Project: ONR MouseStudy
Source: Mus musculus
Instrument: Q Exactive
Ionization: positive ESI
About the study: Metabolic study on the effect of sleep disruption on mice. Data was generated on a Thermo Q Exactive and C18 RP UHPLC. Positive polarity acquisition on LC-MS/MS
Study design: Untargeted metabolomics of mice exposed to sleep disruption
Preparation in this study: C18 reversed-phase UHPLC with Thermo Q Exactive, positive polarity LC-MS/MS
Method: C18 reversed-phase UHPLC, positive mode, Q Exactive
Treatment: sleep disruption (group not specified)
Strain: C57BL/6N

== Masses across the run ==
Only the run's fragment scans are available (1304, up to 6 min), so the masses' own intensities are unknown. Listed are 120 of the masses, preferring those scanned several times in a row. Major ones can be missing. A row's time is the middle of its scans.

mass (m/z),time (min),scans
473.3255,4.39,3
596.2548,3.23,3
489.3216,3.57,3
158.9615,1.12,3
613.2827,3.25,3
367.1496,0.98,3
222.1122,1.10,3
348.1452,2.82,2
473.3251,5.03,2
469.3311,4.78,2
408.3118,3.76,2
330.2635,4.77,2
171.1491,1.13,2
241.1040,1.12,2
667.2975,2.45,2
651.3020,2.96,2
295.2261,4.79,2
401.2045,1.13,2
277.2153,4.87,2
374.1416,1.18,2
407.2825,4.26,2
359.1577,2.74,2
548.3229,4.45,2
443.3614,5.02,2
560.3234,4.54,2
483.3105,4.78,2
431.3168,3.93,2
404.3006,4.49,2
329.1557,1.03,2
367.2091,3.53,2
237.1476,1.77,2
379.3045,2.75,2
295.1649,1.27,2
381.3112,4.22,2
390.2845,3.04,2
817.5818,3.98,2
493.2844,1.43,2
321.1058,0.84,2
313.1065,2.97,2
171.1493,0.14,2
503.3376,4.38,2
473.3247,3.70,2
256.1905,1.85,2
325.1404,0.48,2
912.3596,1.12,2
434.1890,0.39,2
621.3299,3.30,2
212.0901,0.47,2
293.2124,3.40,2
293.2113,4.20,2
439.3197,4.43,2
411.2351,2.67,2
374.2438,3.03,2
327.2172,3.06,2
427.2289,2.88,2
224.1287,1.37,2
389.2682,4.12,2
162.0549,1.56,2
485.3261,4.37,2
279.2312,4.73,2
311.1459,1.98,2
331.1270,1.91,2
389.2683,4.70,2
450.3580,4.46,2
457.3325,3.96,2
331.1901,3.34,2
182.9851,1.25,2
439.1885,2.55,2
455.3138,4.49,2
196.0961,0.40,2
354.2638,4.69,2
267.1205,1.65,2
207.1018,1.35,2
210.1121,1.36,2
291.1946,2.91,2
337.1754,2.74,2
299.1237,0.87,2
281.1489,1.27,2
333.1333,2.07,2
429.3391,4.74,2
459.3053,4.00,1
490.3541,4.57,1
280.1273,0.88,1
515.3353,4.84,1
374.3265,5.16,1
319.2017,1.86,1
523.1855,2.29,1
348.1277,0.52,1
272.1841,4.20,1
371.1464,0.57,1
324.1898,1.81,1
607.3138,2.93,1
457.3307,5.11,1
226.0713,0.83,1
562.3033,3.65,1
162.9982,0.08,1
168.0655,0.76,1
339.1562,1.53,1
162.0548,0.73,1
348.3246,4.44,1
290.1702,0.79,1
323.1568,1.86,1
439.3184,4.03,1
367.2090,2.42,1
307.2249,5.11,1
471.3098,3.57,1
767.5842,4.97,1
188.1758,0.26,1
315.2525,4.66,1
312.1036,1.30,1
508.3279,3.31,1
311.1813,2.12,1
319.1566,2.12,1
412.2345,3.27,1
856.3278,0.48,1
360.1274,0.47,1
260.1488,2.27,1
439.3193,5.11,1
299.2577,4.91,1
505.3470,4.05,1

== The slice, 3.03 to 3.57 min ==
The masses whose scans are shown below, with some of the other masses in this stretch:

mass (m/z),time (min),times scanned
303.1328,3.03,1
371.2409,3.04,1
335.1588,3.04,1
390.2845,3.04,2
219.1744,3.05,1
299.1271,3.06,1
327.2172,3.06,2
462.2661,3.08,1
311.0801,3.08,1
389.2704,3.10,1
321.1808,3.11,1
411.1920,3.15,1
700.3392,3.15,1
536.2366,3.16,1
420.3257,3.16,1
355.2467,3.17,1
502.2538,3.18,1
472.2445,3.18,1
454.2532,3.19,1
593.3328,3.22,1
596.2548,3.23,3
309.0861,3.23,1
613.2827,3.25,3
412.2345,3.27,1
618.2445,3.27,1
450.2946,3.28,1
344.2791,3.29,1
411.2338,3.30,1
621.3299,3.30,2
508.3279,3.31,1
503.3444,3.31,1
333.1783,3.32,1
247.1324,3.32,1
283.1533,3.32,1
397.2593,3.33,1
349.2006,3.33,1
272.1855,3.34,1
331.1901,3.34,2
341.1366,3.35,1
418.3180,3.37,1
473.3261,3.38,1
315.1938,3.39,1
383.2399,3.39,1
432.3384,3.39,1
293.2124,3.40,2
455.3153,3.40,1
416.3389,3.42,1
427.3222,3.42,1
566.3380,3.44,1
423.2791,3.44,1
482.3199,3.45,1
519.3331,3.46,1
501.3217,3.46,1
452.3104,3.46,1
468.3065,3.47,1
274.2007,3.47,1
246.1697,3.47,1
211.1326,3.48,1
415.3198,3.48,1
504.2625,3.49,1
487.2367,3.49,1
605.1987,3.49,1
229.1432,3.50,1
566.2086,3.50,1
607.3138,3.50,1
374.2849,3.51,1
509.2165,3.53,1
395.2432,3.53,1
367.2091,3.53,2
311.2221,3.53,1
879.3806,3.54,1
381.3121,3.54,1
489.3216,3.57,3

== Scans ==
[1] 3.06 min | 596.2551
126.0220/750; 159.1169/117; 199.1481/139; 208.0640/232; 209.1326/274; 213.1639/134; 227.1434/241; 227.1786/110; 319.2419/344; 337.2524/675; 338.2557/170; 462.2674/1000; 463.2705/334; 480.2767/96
[M+H]+ of C26H45NO10S2; a weak lead is 3-Sulfocholyltaurine, CC(CCC(=O)NCCS(=O)(=O)O)C1CCC2C3C(O)CC4CC(OS(=O)(=O)O)CCC4(C)C3CC(O)C12C or something close to it.
Ranked candidates for C26H45NO10S2 [M+H]+: 0.40 3-Sulfocholyltaurine, CC(CCC(=O)NCCS(=O)(=O)O)C1CCC2C3C(O)CC4CC(OS(=O)(=O)O)CCC4(C)C3CC(O)C12C; 0.13 CC(CCC(=O)NCCS(=O)(=O)O)C1CCC2C3C(OS(=O)(=O)O)CC4CC(O)CCC4(C)C3CC(O)C12C; 0.06 CC(CCC(=O)NCCS(=O)(=O)O)C1CCC2C3C(OS(=O)(=O)O)C(O)C4CC(O)CCC4(C)C3CCC12C; 0.41 something else
Peaks: 126.0220 = C2H8NO3S+; 159.1169 = C12H15+; 199.1481 = C15H19+; 208.0640 = C7H14NO4S+; 209.1326 = C16H17+; 213.1639 = C16H21+; 227.1434 = C16H19O+; 227.1786 = C17H23+; 319.2419 = C24H31+; 337.2524 = C24H33O+; 462.2674 = C22H40NO9+

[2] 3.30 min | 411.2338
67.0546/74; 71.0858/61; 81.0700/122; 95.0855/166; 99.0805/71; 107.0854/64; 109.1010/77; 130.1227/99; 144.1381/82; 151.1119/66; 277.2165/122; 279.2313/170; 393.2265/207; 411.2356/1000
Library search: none. Formula: undetermined. Low-mass fragments fit 109.1010 C8H13+, 107.0854 C8H11+, 95.0855 C7H11+, 81.0700 C6H9+, 71.0858 C5H11+, 67.0546 C5H7+.

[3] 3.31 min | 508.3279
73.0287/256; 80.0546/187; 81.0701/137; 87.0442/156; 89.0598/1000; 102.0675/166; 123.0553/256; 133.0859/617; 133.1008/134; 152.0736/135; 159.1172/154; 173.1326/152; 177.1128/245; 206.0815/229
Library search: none. Formula: undetermined. Low-mass fragments fit 173.1326 C13H17+, 159.1172 C12H15+, 89.0598 C4H9O2+, 87.0442 C4H7O2+, 81.0701 C6H9+, 73.0287 C3H5O2+.

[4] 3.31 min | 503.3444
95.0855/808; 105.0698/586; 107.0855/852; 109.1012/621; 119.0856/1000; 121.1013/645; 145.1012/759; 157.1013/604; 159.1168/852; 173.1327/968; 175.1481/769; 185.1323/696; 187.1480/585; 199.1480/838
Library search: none. Formula: undetermined. Low-mass fragments fit 173.1327 C13H17+, 159.1168 C12H15+, 157.1013 C12H13+, 145.1012 C11H13+, 119.0856 C9H11+, 109.1012 C8H13+, 107.0855 C8H11+, 105.0698 C8H9+, 95.0855 C7H11+.

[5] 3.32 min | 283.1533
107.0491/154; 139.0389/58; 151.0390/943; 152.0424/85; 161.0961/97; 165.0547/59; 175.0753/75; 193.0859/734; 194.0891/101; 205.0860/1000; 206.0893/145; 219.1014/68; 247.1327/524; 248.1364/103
C15H23O5+; most likely C15H22O5 as [M+H]+. No structure assigned.
Peaks: 107.0491 = C7H7O+; 139.0389 = C7H7O3+; 151.0390 = C8H7O3+; 161.0961 = C11H13O+; 165.0547 = C9H9O3+; 193.0859 = C11H13O3+; 205.0860 = C12H13O3+; 219.1014 = C13H15O3+; 247.1327 = C15H19O3+

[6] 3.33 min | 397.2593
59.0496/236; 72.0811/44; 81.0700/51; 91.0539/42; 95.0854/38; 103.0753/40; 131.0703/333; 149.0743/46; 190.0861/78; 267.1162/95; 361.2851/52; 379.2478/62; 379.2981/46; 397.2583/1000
Ion formula probably C22H37O6+. This scan alone may not settle the call.
Peaks: 59.0496 = C3H7O+; 81.0700 = C6H9+; 91.0539 = C7H7+; 95.0854 = C7H11+; 103.0753 = C5H11O2+; 131.0703 = C6H11O3+; 379.2478 = C22H35O5+; 397.2583 = C22H37O6+ (precursor)

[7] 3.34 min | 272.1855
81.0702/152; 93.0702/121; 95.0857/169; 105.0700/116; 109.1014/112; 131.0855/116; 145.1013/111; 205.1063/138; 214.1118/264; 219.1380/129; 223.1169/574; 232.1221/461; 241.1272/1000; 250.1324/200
C14H26NO4+; most likely C14H22O4 as [M+NH4]+. No structure assigned. Some main peaks are unassigned, so the spectrum may be mixed.

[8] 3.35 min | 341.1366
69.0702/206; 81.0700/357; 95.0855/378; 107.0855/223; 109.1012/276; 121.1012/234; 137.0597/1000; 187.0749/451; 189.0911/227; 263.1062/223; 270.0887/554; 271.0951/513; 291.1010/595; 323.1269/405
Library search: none. Formula: undetermined. Mass differences fit H2O to 323.1269. Low-mass fragments fit 109.1012 C8H13+, 107.0855 C8H11+, 95.0855 C7H11+, 81.0700 C6H9+, 69.0702 C5H9+.

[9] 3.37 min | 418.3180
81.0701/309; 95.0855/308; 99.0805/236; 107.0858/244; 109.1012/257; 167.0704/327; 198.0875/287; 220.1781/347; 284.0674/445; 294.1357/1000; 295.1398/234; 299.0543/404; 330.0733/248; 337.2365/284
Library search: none. Formula: undetermined. Low-mass fragments fit 109.1012 C8H13+, 107.0858 C8H11+, 95.0855 C7H11+, 81.0701 C6H9+.

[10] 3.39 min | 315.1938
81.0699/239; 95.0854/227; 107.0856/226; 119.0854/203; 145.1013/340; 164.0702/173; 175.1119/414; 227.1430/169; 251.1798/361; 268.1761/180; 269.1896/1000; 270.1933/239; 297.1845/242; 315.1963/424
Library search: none. Formula: undetermined. Mass differences fit H2O to 297.1845, CH2O2 to 269.1896. Low-mass fragments fit 145.1013 C11H13+, 119.0854 C9H11+, 107.0856 C8H11+, 95.0854 C7H11+, 81.0699 C6H9+.

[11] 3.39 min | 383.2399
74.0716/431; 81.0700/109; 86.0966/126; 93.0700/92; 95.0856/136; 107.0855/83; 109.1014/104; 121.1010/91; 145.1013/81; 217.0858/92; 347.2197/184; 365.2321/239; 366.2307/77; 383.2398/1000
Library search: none. Tentative formulas, best first: C17H31N6O4+, score 0.19. Mass differences fit 2 H2O to 347.2197. Low-mass fragments fit 145.1013 C11H13+, 109.1014 C8H13+, 107.0855 C8H11+, 95.0856 C7H11+, 93.0700 C7H9+, 86.0966 C5H12N+, 81.0700 C6H9+, 74.0716 C2H8N3+.

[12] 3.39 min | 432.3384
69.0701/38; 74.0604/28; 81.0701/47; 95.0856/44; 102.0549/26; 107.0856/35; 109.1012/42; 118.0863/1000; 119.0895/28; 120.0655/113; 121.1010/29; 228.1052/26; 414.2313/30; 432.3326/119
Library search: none. Formula: undetermined. Low-mass fragments fit 120.0655 C4H10NO3+, 118.0863 C5H12NO2+.

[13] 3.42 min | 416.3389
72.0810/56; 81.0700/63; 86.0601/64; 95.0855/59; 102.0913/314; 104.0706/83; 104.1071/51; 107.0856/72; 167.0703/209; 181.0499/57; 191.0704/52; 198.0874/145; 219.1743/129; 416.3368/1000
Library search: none. Tentative formulas, best first: C23H46NO5+, score 0.41. Low-mass fragments fit 107.0856 C8H11+, 104.1071 C5H14NO+, 104.0706 C4H10NO2+, 95.0855 C7H11+, 86.0601 C4H8NO+, 81.0700 C6H9+, 72.0810 C4H10N+.

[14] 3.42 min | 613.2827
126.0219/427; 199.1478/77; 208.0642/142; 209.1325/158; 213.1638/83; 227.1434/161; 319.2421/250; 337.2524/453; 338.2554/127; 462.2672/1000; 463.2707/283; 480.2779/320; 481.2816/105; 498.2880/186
This mass peaks at the same time as that of scan 1, and the two masses fit one molecule, C26H45NO10S2, as [M+H]+ there and [M+NH4]+ here. [M+NH4]+ of C26H45NO10S2; a weak lead is 3-Sulfocholyltaurine, CC(CCC(=O)NCCS(=O)(=O)O)C1CCC2C3C(O)CC4CC(OS(=O)(=O)O)CCC4(C)C3CC(O)C12C or something close to it. Likely class: Steroids and steroid derivatives.
Ranked candidates for C26H45NO10S2 [M+NH4]+: 0.28 3-Sulfocholyltaurine, CC(CCC(=O)NCCS(=O)(=O)O)C1CCC2C3C(O)CC4CC(OS(=O)(=O)O)CCC4(C)C3CC(O)C12C; 0.14 CC(CCC(=O)NCCS(=O)(=O)O)C1CCC2C3C(OS(=O)(=O)O)CC4CC(O)CCC4(C)C3CC(O)C12C; 0.03 CC(CCC(=O)NCCS(=O)(=O)O)C1CCC2C3C(O)CC4CC(O)CCC4(C)C3CC(OS(=O)(=O)O)C12C (in silico); 0.55 something else
Peaks: 126.0219 = C2H8NO3S+; 199.1478 = C15H19+; 208.0642 = C7H14NO4S+; 213.1638 = C16H21+; 227.1434 = C16H19O+; 462.2672 = C22H40NO9+; 480.2779 = C22H42NO10+

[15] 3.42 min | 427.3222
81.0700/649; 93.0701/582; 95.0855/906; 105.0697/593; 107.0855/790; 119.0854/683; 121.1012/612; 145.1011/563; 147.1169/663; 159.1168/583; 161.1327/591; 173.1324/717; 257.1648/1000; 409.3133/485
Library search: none. Formula: undetermined. Mass differences fit H2O to 409.3133. Low-mass fragments fit 173.1324 C13H17+, 161.1327 C12H17+, 159.1168 C12H15+, 147.1169 C11H15+, 145.1011 C11H13+, 119.0854 C9H11+, 107.0855 C8H11+, 105.0697 C8H9+, 95.0855 C7H11+, 93.0701 C7H9+, 81.0700 C6H9+.

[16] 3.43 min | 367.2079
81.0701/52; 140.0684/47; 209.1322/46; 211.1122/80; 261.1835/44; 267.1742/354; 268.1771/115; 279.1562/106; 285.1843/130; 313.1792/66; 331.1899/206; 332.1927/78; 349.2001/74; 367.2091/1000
C18H32NaO6+; most likely C18H32O6 as [M+Na]+. No structure assigned. This scan alone may not settle the call.
Peaks: 81.0701 = C6H9+; 209.1322 = C16H17+; 211.1122 = C15H15O+; 279.1562 = C14H24NaO4+; 349.2001 = C18H30NaO5+; 367.2091 = C18H32NaO6+ (precursor)

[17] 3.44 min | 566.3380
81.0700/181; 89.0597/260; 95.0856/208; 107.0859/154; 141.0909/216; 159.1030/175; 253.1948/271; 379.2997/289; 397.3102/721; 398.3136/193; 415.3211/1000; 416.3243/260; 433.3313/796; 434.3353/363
Ion formula probably C27H52NO9S+.

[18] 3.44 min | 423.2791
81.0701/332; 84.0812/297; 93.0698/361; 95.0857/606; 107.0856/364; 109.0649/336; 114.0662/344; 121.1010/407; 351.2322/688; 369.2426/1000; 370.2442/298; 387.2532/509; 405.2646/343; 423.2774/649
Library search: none. Formula: undetermined. Low-mass fragments fit 107.0856 C8H11+, 95.0857 C7H11+, 93.0698 C7H9+, 84.0812 C5H10N+, 81.0701 C6H9+.

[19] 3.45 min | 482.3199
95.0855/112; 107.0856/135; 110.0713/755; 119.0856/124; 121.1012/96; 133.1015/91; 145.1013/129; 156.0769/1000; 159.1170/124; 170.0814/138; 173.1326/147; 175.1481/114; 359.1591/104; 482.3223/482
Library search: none. Formula: undetermined. Low-mass fragments fit 173.1326 C13H17+, 159.1170 C12H15+, 145.1013 C11H13+, 119.0856 C9H11+, 107.0856 C8H11+, 95.0855 C7H11+.

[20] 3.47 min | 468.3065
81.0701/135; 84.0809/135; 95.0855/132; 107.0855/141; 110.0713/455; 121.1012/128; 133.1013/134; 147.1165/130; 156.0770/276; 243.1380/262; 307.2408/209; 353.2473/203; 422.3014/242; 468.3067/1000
Ion formula probably C24H42N3O6+. This scan alone may not settle the call.
Peaks: 81.0701 = C6H9+; 84.0809 = C5H10N+; 95.0855 = C7H11+; 107.0855 = C8H11+; 110.0713 = C5H8N3+; 147.1165 = C11H15+; 156.0770 = C6H10N3O2+; 243.1380 = C16H19O2+; 307.2408 = C23H31+; 353.2473 = C22H31N3O+•; 422.3014 = C23H40N3O4+; 468.3067 = C24H42N3O6+ (precursor)

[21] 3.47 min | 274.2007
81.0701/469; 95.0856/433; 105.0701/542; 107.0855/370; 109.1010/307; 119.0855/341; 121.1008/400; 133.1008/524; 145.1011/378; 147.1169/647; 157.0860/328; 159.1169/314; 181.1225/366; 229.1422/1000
C14H28NO4+; most likely C14H27NO4 as [M+H]+. No structure assigned.
Peaks: 81.0701 = C6H9+; 95.0856 = C7H11+; 105.0701 = C8H9+; 107.0855 = C8H11+; 109.1010 = C8H13+; 119.0855 = C9H11+; 145.1011 = C11H13+; 147.1169 = C11H15+; 157.0860 = C8H13O3+; 159.1169 = C12H15+; 181.1225 = C11H17O2+; 229.1422 = C12H21O4+

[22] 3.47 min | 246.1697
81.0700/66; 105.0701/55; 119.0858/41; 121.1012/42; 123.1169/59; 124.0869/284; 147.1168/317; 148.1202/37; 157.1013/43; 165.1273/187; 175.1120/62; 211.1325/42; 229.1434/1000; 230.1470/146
Tentatively the lipid FA 12:2;O2 (C12H20O4, [M+NH4]+).
Peaks: 81.0700 = C6H9+; 105.0701 = C8H9+; 119.0858 = C9H11+; 123.1169 = C9H15+; 147.1168 = C11H15+; 157.1013 = C12H13+; 165.1273 = C11H17O+; 175.1120 = C12H15O+; 211.1325 = C12H19O3+; 229.1434 = C12H21O4+

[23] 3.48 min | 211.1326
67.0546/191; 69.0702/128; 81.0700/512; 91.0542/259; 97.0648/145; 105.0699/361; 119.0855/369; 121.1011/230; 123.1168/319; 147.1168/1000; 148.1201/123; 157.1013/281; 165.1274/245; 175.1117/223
Elutes with scan 22, and the two masses fit one molecule, C12H20O4, as [M+NH4]+ there and [M+H-H2O]+ here. Tentatively the lipid FA 12:2;O2 (C12H20O4, [M+H-H2O]+).
Peaks: 67.0546 = C5H7+; 69.0702 = C5H9+; 81.0700 = C6H9+; 91.0542 = C7H7+; 97.0648 = C6H9O+; 105.0699 = C8H9+; 119.0855 = C9H11+; 123.1168 = C9H15+; 147.1168 = C11H15+; 157.1013 = C12H13+; 165.1274 = C11H17O+; 175.1117 = C12H15O+

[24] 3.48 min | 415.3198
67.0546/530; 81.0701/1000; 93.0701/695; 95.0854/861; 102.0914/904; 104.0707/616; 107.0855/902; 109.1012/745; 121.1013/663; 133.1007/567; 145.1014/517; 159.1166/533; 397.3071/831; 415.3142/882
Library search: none. Formula: undetermined. Low-mass fragments fit 159.1166 C12H15+, 145.1014 C11H13+, 109.1012 C8H13+, 107.0855 C8H11+, 104.0707 C4H10NO2+, 95.0854 C7H11+, 93.0701 C7H9+, 81.0701 C6H9+, 67.0546 C5H7+.

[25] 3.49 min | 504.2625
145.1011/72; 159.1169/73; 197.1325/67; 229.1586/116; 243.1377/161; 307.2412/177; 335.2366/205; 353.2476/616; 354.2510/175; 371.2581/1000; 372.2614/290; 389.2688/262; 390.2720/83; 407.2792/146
Ion formula C24H42NO8S+; adduct and structure open.

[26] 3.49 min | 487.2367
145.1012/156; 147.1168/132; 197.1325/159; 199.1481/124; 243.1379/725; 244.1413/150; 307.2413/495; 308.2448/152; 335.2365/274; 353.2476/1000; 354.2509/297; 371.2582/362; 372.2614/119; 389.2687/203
C24H39O8S+; most likely C24H38O8S as [M+H]+. No structure assigned.

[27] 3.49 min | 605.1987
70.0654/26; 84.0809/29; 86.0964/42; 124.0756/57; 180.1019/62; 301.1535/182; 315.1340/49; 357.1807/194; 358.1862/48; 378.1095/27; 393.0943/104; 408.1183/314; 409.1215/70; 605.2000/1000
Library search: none. Formula: undetermined. Low-mass fragments fit 86.0964 C5H12N+, 84.0809 C5H10N+, 70.0654 C4H8N+.

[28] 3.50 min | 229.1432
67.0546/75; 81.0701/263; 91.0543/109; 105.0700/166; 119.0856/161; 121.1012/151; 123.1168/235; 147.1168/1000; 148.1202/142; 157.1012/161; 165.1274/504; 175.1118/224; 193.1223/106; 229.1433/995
Comes out with scan 22, and the two masses fit one molecule, C12H20O4, as [M+NH4]+ there and [M+H]+ here. [M+H]+ of C12H20O4. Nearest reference: FA 12:2;O2; the fit is partial.
Peaks: 67.0546 = C5H7+; 81.0701 = C6H9+; 91.0543 = C7H7+; 105.0700 = C8H9+; 119.0856 = C9H11+; 123.1168 = C9H15+; 147.1168 = C11H15+; 157.1012 = C12H13+; 165.1274 = C11H17O+; 175.1118 = C12H15O+; 193.1223 = C12H17O2+; 229.1433 = C12H21O4+ (precursor)

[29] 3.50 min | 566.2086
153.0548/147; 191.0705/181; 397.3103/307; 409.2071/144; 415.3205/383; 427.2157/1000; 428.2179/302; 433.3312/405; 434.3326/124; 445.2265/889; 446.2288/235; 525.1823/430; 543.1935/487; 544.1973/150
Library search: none. Formula: undetermined.

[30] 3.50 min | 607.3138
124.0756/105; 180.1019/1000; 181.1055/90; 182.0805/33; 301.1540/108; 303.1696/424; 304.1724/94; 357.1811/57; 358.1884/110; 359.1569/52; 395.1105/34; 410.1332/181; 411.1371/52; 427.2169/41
C33H43N4O7+; most likely C33H42N4O7 as [M+H]+. No structure assigned.
Peaks: 124.0756 = C7H10NO+; 180.1019 = C10H14NO2+; 301.1540 = C17H21N2O3+; 303.1696 = C17H23N2O3+; 357.1811 = C20H25N2O4+; 359.1569 = C14H23N4O7+; 410.1332 = C21H20N3O6+

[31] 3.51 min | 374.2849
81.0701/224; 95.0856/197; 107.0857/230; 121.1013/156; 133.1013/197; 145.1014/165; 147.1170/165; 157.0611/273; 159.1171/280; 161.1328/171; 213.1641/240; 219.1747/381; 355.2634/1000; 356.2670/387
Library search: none. Formula: undetermined. Low-mass fragments fit 161.1328 C12H17+, 159.1171 C12H15+, 147.1170 C11H15+, 145.1014 C11H13+, 107.0857 C8H11+, 95.0856 C7H11+, 81.0701 C6H9+.

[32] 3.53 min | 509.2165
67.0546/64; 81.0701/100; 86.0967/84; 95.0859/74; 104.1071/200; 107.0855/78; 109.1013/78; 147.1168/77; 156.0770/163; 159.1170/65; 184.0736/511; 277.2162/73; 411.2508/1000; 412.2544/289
Comes out with scan 26, and together they fit one molecule, C24H38O8S, as [M+H]+ there and [M+Na]+ here. Going by this scan only: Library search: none. Tentative formulas, best first: C21H37N2O10S+, score 0.10. Low-mass fragments fit 159.1170 C12H15+, 147.1168 C11H15+, 109.1013 C8H13+, 107.0855 C8H11+, 104.1071 C5H14NO+, 95.0859 C7H11+, 86.0967 C5H12N+, 81.0701 C6H9+, 67.0546 C5H7+.

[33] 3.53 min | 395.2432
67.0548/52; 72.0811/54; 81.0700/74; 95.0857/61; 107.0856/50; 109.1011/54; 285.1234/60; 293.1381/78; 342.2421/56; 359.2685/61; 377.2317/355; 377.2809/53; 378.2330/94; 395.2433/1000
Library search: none. Tentative formulas, best first: C23H31N4O2+, score 0.44. Mass differences fit H2O to 377.2317, HCl to 359.2685. Low-mass fragments fit 109.1011 C8H13+, 107.0856 C8H11+, 95.0857 C7H11+, 81.0700 C6H9+, 72.0811 C4H10N+, 67.0548 C5H7+.

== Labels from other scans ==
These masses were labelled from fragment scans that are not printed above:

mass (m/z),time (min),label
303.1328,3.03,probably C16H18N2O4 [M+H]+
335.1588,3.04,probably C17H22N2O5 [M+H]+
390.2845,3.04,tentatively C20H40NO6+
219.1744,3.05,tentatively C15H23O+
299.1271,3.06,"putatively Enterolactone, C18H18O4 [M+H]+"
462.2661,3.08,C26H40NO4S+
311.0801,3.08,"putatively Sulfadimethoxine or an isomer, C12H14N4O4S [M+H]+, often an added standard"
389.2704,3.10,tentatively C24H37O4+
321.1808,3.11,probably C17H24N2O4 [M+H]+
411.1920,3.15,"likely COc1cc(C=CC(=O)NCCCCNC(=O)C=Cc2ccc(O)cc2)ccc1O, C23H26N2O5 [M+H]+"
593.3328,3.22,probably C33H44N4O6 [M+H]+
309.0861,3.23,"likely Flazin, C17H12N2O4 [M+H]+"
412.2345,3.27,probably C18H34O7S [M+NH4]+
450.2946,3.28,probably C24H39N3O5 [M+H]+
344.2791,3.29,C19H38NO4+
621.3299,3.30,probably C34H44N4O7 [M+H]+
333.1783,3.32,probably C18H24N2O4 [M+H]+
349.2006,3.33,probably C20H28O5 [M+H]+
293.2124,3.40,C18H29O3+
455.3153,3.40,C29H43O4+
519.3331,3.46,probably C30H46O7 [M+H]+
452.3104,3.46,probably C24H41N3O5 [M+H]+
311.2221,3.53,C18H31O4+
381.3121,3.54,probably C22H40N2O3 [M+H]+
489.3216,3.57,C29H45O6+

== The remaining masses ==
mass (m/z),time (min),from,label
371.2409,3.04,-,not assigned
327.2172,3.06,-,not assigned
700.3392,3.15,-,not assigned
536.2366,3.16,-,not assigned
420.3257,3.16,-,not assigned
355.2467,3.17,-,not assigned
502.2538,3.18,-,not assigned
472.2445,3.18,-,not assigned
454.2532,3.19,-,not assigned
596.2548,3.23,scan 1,"tentatively 3-Sulfocholyltaurine or an isomer, C26H45NO10S2 [M+H]+"
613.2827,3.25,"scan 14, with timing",probably [M+NH4]+ of the molecule that gives 596.2548 (tentatively 3-Sulfocholyltaurine or an isomer)
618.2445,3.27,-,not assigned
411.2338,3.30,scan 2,not assigned
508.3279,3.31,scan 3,not assigned
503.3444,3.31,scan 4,not assigned
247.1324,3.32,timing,probably [M+H-2H2O]+ of the molecule that gives 283.1533 (C15H22O5)
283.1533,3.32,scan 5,probably C15H22O5 [M+H]+
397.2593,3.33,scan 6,tentatively C22H37O6+
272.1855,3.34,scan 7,probably C14H22O4 [M+NH4]+ (the spectrum may be mixed)
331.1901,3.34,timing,probably [M+H-H2O]+ of the molecule that gives 349.2006 (C20H28O5)
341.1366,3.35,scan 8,not assigned
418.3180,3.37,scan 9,not assigned
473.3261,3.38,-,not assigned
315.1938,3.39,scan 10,not assigned
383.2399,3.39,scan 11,not assigned
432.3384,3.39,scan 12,not assigned
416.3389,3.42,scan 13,not assigned
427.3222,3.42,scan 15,not assigned
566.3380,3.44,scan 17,tentatively C27H52NO9S+
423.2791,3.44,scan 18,not assigned
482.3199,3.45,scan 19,not assigned
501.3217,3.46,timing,probably [M+H-H2O]+ of the molecule that gives 519.3331 (C30H46O7)
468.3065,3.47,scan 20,tentatively C24H42N3O6+
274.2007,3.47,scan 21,probably C14H27NO4 [M+H]+
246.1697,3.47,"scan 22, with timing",probably [M+NH4]+ of the molecule that gives 229.1432 (tentatively FA 12:2;O2 or an isomer)
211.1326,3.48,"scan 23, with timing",probably [M+H-H2O]+ of the molecule that gives 229.1432 (tentatively FA 12:2;O2 or an isomer)
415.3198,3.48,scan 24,not assigned
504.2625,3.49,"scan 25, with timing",probably [M+NH4]+ of the molecule that gives 487.2367 (C24H38O8S)
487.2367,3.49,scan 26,probably C24H38O8S [M+H]+
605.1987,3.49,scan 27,not assigned
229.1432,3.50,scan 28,"tentatively FA 12:2;O2 or an isomer, C12H20O4 [M+H]+"
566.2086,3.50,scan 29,not assigned
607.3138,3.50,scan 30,probably C33H42N4O7 [M+H]+
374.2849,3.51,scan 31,not assigned
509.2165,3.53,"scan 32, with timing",probably [M+Na]+ of the molecule that gives 487.2367 (C24H38O8S)
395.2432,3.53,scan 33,not assigned
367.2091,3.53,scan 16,probably C18H32O6 [M+Na]+
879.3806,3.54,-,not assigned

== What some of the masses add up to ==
- At 3.23 min, 2 masses probably come from one molecule, tentatively 3-Sulfocholyltaurine or an isomer (C26H45NO10S2): 596.2548 [M+H]+ and 613.2827 [M+NH4]+.
- At 3.32 min, 2 masses probably come from one molecule, C15H22O5: 283.1533 [M+H]+ and 247.1324 [M+H-2H2O]+.
- At 3.33 min, 2 masses probably come from one molecule, C20H28O5: 349.2006 [M+H]+ and 331.1901 [M+H-H2O]+.
- At 3.46 min, 2 masses probably come from one molecule, C30H46O7: 519.3331 [M+H]+ and 501.3217 [M+H-H2O]+.
- At 3.49 min, 3 masses probably come from one molecule, C24H38O8S: 487.2367 [M+H]+, 509.2165 [M+Na]+ and 504.2625 [M+NH4]+.
- At 3.50 min, 3 masses probably come from one molecule, tentatively FA 12:2;O2 or an isomer (C12H20O4): 229.1432 [M+H]+, 246.1697 [M+NH4]+ and 211.1326 [M+H-H2O]+.